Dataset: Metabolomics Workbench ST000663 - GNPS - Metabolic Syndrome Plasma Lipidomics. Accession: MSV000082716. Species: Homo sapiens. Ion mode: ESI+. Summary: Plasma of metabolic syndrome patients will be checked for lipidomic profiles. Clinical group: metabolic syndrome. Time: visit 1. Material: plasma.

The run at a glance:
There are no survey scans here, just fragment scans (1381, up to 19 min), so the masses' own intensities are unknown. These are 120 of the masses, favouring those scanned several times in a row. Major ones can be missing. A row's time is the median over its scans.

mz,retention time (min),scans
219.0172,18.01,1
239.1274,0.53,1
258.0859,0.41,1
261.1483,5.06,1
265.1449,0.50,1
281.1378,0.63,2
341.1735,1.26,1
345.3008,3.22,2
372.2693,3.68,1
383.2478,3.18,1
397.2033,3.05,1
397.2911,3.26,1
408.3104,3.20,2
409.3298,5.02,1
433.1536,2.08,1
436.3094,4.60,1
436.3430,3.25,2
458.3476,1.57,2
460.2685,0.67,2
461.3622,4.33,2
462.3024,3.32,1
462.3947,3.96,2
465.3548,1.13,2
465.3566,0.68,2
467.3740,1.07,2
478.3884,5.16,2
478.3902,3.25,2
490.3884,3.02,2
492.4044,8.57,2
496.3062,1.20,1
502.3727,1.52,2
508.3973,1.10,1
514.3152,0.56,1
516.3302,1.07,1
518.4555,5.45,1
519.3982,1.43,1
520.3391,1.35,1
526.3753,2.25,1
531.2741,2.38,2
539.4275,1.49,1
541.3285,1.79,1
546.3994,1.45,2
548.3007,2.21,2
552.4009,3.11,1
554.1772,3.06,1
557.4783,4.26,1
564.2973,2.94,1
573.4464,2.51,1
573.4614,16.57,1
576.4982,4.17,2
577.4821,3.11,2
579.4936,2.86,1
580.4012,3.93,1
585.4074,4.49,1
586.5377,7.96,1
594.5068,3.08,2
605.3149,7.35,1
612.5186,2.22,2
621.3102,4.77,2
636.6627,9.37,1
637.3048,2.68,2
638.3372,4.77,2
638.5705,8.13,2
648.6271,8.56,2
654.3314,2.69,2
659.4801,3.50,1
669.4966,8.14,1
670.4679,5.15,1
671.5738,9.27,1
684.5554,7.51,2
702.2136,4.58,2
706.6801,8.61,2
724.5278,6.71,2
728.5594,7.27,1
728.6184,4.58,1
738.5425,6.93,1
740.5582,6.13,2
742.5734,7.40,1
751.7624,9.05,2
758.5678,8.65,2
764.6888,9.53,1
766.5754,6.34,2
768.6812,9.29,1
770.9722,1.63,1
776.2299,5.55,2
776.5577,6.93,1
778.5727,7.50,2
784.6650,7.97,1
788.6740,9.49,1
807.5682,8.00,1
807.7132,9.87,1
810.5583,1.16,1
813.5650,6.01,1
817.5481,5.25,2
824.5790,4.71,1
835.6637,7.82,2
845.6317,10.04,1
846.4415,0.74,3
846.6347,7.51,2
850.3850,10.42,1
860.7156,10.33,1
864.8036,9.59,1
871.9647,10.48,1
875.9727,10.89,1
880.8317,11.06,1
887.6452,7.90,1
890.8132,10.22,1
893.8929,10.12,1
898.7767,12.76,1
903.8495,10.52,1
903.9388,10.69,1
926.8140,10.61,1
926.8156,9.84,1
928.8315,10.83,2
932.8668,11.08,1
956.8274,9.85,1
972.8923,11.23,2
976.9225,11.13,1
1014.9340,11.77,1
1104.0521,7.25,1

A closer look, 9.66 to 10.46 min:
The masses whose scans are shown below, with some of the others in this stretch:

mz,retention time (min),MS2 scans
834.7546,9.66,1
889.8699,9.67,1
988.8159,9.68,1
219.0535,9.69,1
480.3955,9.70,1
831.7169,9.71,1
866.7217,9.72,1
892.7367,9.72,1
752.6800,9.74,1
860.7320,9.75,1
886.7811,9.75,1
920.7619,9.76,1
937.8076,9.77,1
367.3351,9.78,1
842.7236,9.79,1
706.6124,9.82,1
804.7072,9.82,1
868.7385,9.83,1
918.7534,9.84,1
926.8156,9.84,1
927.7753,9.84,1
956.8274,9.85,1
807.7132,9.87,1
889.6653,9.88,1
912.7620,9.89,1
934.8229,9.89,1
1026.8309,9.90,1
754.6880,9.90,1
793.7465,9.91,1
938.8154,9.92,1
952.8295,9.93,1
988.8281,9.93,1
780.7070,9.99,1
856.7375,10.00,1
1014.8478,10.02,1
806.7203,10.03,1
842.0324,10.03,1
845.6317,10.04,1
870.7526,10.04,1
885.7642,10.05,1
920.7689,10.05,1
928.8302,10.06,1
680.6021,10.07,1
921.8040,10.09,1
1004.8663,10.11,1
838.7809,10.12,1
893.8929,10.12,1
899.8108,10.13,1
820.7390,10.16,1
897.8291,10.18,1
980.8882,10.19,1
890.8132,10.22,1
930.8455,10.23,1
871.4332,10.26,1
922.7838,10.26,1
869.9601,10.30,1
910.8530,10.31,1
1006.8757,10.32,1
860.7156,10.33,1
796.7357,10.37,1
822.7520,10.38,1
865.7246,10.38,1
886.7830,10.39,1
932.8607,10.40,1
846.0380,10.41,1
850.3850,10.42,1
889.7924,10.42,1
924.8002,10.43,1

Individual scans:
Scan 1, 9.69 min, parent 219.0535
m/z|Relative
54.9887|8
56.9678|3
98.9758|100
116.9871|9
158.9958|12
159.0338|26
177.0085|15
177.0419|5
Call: Likely metal adduct ion.

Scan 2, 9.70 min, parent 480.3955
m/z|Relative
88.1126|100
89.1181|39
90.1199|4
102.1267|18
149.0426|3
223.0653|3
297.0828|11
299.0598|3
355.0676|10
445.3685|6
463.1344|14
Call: Fragments with one fitting formula: 102.1267 C6H16N+, 88.1126 C5H14N+. Formula: undetermined. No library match.

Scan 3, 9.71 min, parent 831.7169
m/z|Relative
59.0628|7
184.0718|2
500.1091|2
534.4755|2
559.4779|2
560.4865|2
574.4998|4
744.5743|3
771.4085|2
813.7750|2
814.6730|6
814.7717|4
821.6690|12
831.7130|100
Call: Tentative composition C51H95N2O6+. Another ion of the same compound would help confirm this.

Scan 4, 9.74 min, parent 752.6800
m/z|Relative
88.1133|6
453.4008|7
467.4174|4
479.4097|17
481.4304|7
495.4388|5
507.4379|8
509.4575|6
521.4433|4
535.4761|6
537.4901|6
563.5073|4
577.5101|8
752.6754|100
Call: Composition C46H90NO6+; not identified further. Likely class: Glycerolipids.
Fragment ions: m/z 479.4097 C30H55O4+; m/z 495.4388 C31H59O4+; m/z 507.4379 C32H59O4+; m/z 509.4575 C32H61O4+; m/z 521.4433 C32H59NO4+•; m/z 535.4761 C34H63O4+; m/z 537.4901 C34H65O4+; m/z 563.5073 C36H67O4+; m/z 577.5101 C36H67NO4+•; m/z 752.6754 precursor

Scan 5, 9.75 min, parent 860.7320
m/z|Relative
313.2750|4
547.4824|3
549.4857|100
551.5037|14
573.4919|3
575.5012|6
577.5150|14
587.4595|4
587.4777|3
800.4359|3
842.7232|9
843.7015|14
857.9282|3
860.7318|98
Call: Ion C53H98NO7+, likely [M+NH4]+ of C53H94O7; structure open.
Fragment ions: m/z 549.4857 C35H65O4+; m/z 551.5037 C35H67O4+; m/z 575.5012 C37H67O4+; m/z 577.5150 C37H69O4+; m/z 842.7232 C53H96NO6+; m/z 843.7015 C53H95O7+; m/z 860.7318 precursor

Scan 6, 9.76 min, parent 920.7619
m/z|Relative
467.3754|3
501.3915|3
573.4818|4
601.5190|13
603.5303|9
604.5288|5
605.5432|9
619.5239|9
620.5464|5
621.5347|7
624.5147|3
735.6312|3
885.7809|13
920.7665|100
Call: Tentative composition C59H100NO6+. What was isolated is the M+2 isotope of that ion.

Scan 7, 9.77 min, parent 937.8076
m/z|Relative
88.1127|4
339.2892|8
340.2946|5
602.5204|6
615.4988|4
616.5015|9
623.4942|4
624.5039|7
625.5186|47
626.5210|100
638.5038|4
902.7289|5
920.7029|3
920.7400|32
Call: Tentative composition C60H106NO6+. What was isolated is the M+1 isotope of that ion.

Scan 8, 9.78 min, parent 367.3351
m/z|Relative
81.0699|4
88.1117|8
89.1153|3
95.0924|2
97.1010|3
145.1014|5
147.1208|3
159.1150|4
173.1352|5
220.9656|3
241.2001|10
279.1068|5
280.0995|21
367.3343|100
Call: Fragments with one fitting formula: 145.1014 C11H13+, 97.1010 C7H13+, 88.1117 C5H14N+, 81.0699 C6H9+. Formula: undetermined. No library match.

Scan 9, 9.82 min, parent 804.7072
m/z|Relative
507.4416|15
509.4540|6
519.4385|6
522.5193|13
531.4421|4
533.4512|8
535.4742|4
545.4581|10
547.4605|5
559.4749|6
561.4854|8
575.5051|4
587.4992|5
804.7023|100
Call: Composition C50H94NO6+; not identified further. Likely class: Glycerolipids.
Fragment ions: m/z 507.4416 C32H59O4+; m/z 509.4540 C32H61O4+; m/z 519.4385 C33H59O4+; m/z 522.5193 C38H66+•; m/z 531.4421 C34H59O4+; m/z 535.4742 C34H63O4+; m/z 545.4581 C35H61O4+; m/z 547.4605 C34H61NO4+•; m/z 559.4749 C36H63O4+; m/z 561.4854 C36H65O4+; m/z 575.5051 C37H67O4+; m/z 587.4992 C38H67O4+; m/z 804.7023 precursor

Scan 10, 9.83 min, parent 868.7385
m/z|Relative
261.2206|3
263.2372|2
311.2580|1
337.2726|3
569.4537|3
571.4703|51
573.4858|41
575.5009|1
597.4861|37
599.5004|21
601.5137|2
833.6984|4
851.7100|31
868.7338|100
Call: Level 3: TG 52:6 | C55H94O6 | [M+NH4]+.
Fragment ions: m/z 261.2206 C18H29O+; m/z 337.2726 C21H37O3+; m/z 569.4537 C37H61O4+; m/z 571.4703 C37H63O4+; m/z 573.4858 C37H65O4+; m/z 597.4861 C39H65O4+; m/z 599.5004 C39H67O4+; m/z 833.6984 C55H93O5+; m/z 851.7100 C55H95O6+; m/z 868.7338 precursor

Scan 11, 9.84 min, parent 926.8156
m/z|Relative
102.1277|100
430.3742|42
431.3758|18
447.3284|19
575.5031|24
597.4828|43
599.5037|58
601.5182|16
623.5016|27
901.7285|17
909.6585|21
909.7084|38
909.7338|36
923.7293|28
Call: Composition C59H108NO6+; not identified further.

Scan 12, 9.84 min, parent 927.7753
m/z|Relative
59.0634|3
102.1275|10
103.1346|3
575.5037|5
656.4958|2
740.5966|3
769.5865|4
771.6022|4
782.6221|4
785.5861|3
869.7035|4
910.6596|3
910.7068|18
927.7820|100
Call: Tentative composition C57H103N2O7+. Another ion of the same compound would help confirm this.
Fragment ions: m/z 102.1275 C6H16N+; m/z 740.5966 C47H80O6+•; m/z 769.5865 C47H79NO7+•; m/z 771.6022 C47H81NO7+•; m/z 782.6221 C48H82N2O6+•; m/z 869.7035 C53H93N2O7+; m/z 927.7820 precursor

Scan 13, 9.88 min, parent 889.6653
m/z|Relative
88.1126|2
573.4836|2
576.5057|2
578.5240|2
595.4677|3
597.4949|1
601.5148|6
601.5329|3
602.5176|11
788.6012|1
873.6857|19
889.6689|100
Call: Comes out with scan 10, and together they fit one molecule, C55H94O6, as [M+NH4]+ there and [M+K]+ here. So this ion is probably C55H94KO6+.
Fragment ions: m/z 602.5176 C41H71K+•; m/z 889.6689 precursor

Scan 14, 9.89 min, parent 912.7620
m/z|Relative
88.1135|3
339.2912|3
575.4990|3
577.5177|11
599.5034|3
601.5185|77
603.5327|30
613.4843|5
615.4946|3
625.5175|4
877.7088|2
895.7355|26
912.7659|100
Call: Tentative composition C57H102NO7+.
Fragment ions: m/z 577.5177 C37H69O4+; m/z 601.5185 C39H69O4+; m/z 603.5327 C39H71O4+; m/z 613.4843 C39H65O5+; m/z 625.5175 C41H69O4+; m/z 895.7355 C57H99O7+; m/z 912.7659 precursor

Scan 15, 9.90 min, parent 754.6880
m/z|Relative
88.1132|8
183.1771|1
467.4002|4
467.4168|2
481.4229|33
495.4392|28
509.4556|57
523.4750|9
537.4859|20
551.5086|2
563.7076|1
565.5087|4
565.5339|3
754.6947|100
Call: Composition C46H92NO6+; not identified further. Likely class: Glycerolipids.
Fragment ions: m/z 481.4229 C30H57O4+; m/z 495.4392 C31H59O4+; m/z 509.4556 C32H61O4+; m/z 523.4750 C33H63O4+; m/z 537.4859 C34H65O4+; m/z 754.6947 precursor

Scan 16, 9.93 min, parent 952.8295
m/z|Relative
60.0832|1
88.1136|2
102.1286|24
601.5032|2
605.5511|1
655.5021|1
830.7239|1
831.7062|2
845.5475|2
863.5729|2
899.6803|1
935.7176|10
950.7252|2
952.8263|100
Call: Tentative composition C61H110NO6+. A better scan would help confirm this.
Fragment ions: m/z 830.7239 C52H96NO6+; m/z 952.8263 precursor

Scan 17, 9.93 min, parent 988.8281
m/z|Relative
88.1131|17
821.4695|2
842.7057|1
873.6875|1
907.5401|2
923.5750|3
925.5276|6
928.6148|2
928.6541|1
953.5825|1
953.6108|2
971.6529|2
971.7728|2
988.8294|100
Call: Tentative composition C64H110NO6+.
Fragment ions: m/z 842.7057 C56H92NO4+; m/z 988.8294 precursor

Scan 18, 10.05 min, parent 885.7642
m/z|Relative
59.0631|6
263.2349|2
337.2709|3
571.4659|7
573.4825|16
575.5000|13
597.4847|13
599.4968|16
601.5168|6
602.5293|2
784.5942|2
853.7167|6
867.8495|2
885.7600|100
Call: Tentative composition C55H101N2O6+. Another ion of the same compound would help confirm this.
Fragment ions: m/z 263.2349 C13H31N2O3+; m/z 337.2709 C16H37N2O5+; m/z 571.4659 C32H63N2O6+; m/z 573.4825 C32H65N2O6+; m/z 599.4968 C34H67N2O6+; m/z 602.5293 C39H70O4+•; m/z 853.7167 C54H95NO6+•; m/z 885.7600 precursor

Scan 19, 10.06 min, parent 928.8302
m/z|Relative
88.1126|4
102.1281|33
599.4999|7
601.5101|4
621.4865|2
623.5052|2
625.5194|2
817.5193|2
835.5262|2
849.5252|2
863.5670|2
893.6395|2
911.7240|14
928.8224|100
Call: Fragments with one fitting formula: 102.1281 C6H16N+, 88.1126 C5H14N+. Formula: undetermined. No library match.

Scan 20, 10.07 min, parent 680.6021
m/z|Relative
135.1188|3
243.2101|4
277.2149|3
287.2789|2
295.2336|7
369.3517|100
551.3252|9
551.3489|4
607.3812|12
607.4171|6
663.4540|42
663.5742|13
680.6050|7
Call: Ion C45H78NO3+, likely [M+NH4]+ of C45H74O3; structure open. A better scan would help confirm this.
Fragment ions: m/z 243.2101 C18H27+; m/z 369.3517 C27H45+; m/z 663.5742 C45H75O3+; m/z 680.6050 precursor

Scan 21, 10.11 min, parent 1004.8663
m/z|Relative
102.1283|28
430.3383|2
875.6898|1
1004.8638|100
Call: Tentative composition C65H114NO6+. A better scan would help confirm this.

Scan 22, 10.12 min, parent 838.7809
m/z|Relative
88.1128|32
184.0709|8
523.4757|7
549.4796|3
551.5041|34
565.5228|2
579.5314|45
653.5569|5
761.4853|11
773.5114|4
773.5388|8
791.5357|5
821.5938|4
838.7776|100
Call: Composition C52H104NO6+; not identified further. Likely class: Glycerolipids.
Fragment ions: m/z 523.4757 C33H63O4+; m/z 551.5041 C35H67O4+; m/z 565.5228 C36H69O4+; m/z 579.5314 C37H71O4+; m/z 838.7776 precursor

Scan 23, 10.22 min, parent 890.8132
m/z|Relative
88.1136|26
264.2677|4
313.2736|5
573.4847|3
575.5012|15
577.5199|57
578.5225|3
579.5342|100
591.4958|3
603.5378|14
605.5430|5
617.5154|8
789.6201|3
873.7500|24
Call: Composition C56H108NO6+; not identified further. Likely class: Glycerolipids.
Fragment ions: m/z 313.2736 C19H37O3+; m/z 575.5012 C37H67O4+; m/z 577.5199 C37H69O4+; m/z 579.5342 C37H71O4+; m/z 603.5378 C39H71O4+

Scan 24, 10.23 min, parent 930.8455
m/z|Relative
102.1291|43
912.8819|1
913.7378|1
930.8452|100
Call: Tentative composition C59H112NO6+. A better scan would help confirm this.

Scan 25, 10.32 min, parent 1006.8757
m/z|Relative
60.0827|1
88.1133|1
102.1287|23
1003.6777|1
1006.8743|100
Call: Composition C65H116NO6+; not identified further. A better scan would help confirm this.
Fragment ions: m/z 102.1287 C6H16N+; m/z 1006.8743 precursor

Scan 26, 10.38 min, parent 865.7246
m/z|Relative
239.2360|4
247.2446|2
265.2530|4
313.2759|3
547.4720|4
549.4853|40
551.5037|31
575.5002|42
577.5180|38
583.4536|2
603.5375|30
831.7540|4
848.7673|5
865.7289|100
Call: Tentative composition C54H98NaO6+.
Fragment ions: m/z 239.2360 C16H31O+; m/z 265.2530 C18H33O+; m/z 313.2759 C19H37O3+; m/z 603.5375 C39H71O4+; m/z 865.7289 precursor

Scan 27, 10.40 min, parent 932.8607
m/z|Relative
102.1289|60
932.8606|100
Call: Tentative composition C59H114NO6+.

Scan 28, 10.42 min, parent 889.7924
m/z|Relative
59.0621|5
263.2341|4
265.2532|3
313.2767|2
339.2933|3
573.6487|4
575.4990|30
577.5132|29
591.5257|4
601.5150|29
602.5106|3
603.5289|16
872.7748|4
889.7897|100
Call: Composition C55H105N2O6+; not identified further. Another ion of the same compound would help confirm this.
Fragment ions: m/z 263.2341 C13H31N2O3+; m/z 265.2532 C18H33O+; m/z 339.2933 C24H37N+•; m/z 575.4990 C32H67N2O6+; m/z 577.5132 C32H69N2O6+; m/z 591.5257 C37H69NO4+•; m/z 602.5106 C38H68NO4+; m/z 603.5289 C34H71N2O6+; m/z 872.7748 C55H102NO6+; m/z 889.7897 precursor

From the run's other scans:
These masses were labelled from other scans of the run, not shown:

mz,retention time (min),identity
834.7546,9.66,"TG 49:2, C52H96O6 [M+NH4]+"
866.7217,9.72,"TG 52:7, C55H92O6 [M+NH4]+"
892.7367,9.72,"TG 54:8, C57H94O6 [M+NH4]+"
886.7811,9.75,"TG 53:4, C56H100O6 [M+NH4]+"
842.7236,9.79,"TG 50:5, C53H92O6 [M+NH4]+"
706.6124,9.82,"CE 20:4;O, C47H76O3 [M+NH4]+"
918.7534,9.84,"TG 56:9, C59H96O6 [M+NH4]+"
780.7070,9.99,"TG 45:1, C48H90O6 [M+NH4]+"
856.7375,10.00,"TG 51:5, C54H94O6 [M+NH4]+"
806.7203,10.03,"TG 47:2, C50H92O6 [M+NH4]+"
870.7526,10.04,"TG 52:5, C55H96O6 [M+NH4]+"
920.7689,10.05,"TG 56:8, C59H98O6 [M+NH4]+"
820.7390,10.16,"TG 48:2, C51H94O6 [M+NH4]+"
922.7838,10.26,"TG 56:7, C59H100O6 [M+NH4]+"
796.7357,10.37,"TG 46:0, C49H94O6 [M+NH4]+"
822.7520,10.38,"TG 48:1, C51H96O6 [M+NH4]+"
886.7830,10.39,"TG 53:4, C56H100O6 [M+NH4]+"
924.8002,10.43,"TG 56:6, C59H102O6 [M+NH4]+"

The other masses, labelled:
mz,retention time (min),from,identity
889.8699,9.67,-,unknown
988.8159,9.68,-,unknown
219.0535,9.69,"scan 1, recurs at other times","probably a metal adduct ion (perhaps background, or a peak's tail)"
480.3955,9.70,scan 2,unknown
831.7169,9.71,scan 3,tentatively C51H95N2O6+
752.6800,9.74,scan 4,C46H90NO6+
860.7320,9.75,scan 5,probably C53H94O7 [M+NH4]+
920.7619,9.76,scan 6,perhaps an isotope peak of C59H100NO6+
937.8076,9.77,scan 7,perhaps an isotope peak of C60H106NO6+
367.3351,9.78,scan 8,unknown
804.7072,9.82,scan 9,C50H94NO6+
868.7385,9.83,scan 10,"TG 52:6, C55H94O6 [M+NH4]+"
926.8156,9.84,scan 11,probably C59H108NO6+
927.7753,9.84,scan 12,tentatively C57H103N2O7+
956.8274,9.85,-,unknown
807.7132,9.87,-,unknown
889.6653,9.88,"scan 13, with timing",probably [M+K]+ of the molecule that gives 868.7385 (TG 52:6)
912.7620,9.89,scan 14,tentatively C57H102NO7+
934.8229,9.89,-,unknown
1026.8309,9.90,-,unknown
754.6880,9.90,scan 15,C46H92NO6+
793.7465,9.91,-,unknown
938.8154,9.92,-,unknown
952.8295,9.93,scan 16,tentatively C61H110NO6+
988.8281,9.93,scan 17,tentatively C64H110NO6+
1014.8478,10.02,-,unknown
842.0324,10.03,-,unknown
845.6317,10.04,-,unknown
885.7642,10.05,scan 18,tentatively C55H101N2O6+
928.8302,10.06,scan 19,unknown
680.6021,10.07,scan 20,probably C45H74O3 [M+NH4]+
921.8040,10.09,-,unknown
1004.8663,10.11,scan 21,tentatively C65H114NO6+
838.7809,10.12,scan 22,C52H104NO6+
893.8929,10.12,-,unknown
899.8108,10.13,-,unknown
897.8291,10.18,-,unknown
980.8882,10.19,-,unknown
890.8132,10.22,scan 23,C56H108NO6+
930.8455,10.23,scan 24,tentatively C59H112NO6+
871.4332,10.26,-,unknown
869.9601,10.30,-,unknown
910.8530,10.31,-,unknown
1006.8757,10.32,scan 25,probably C65H116NO6+
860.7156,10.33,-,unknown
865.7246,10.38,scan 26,tentatively C54H98NaO6+
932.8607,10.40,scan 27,tentatively C59H114NO6+
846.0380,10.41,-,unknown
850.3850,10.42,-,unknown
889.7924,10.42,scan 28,probably C55H105N2O6+

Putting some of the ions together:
- At 9.83 min, 2 masses probably come from one molecule, TG 52:6 (C55H94O6): 868.7385 [M+NH4]+ and 889.6653 [M+K]+.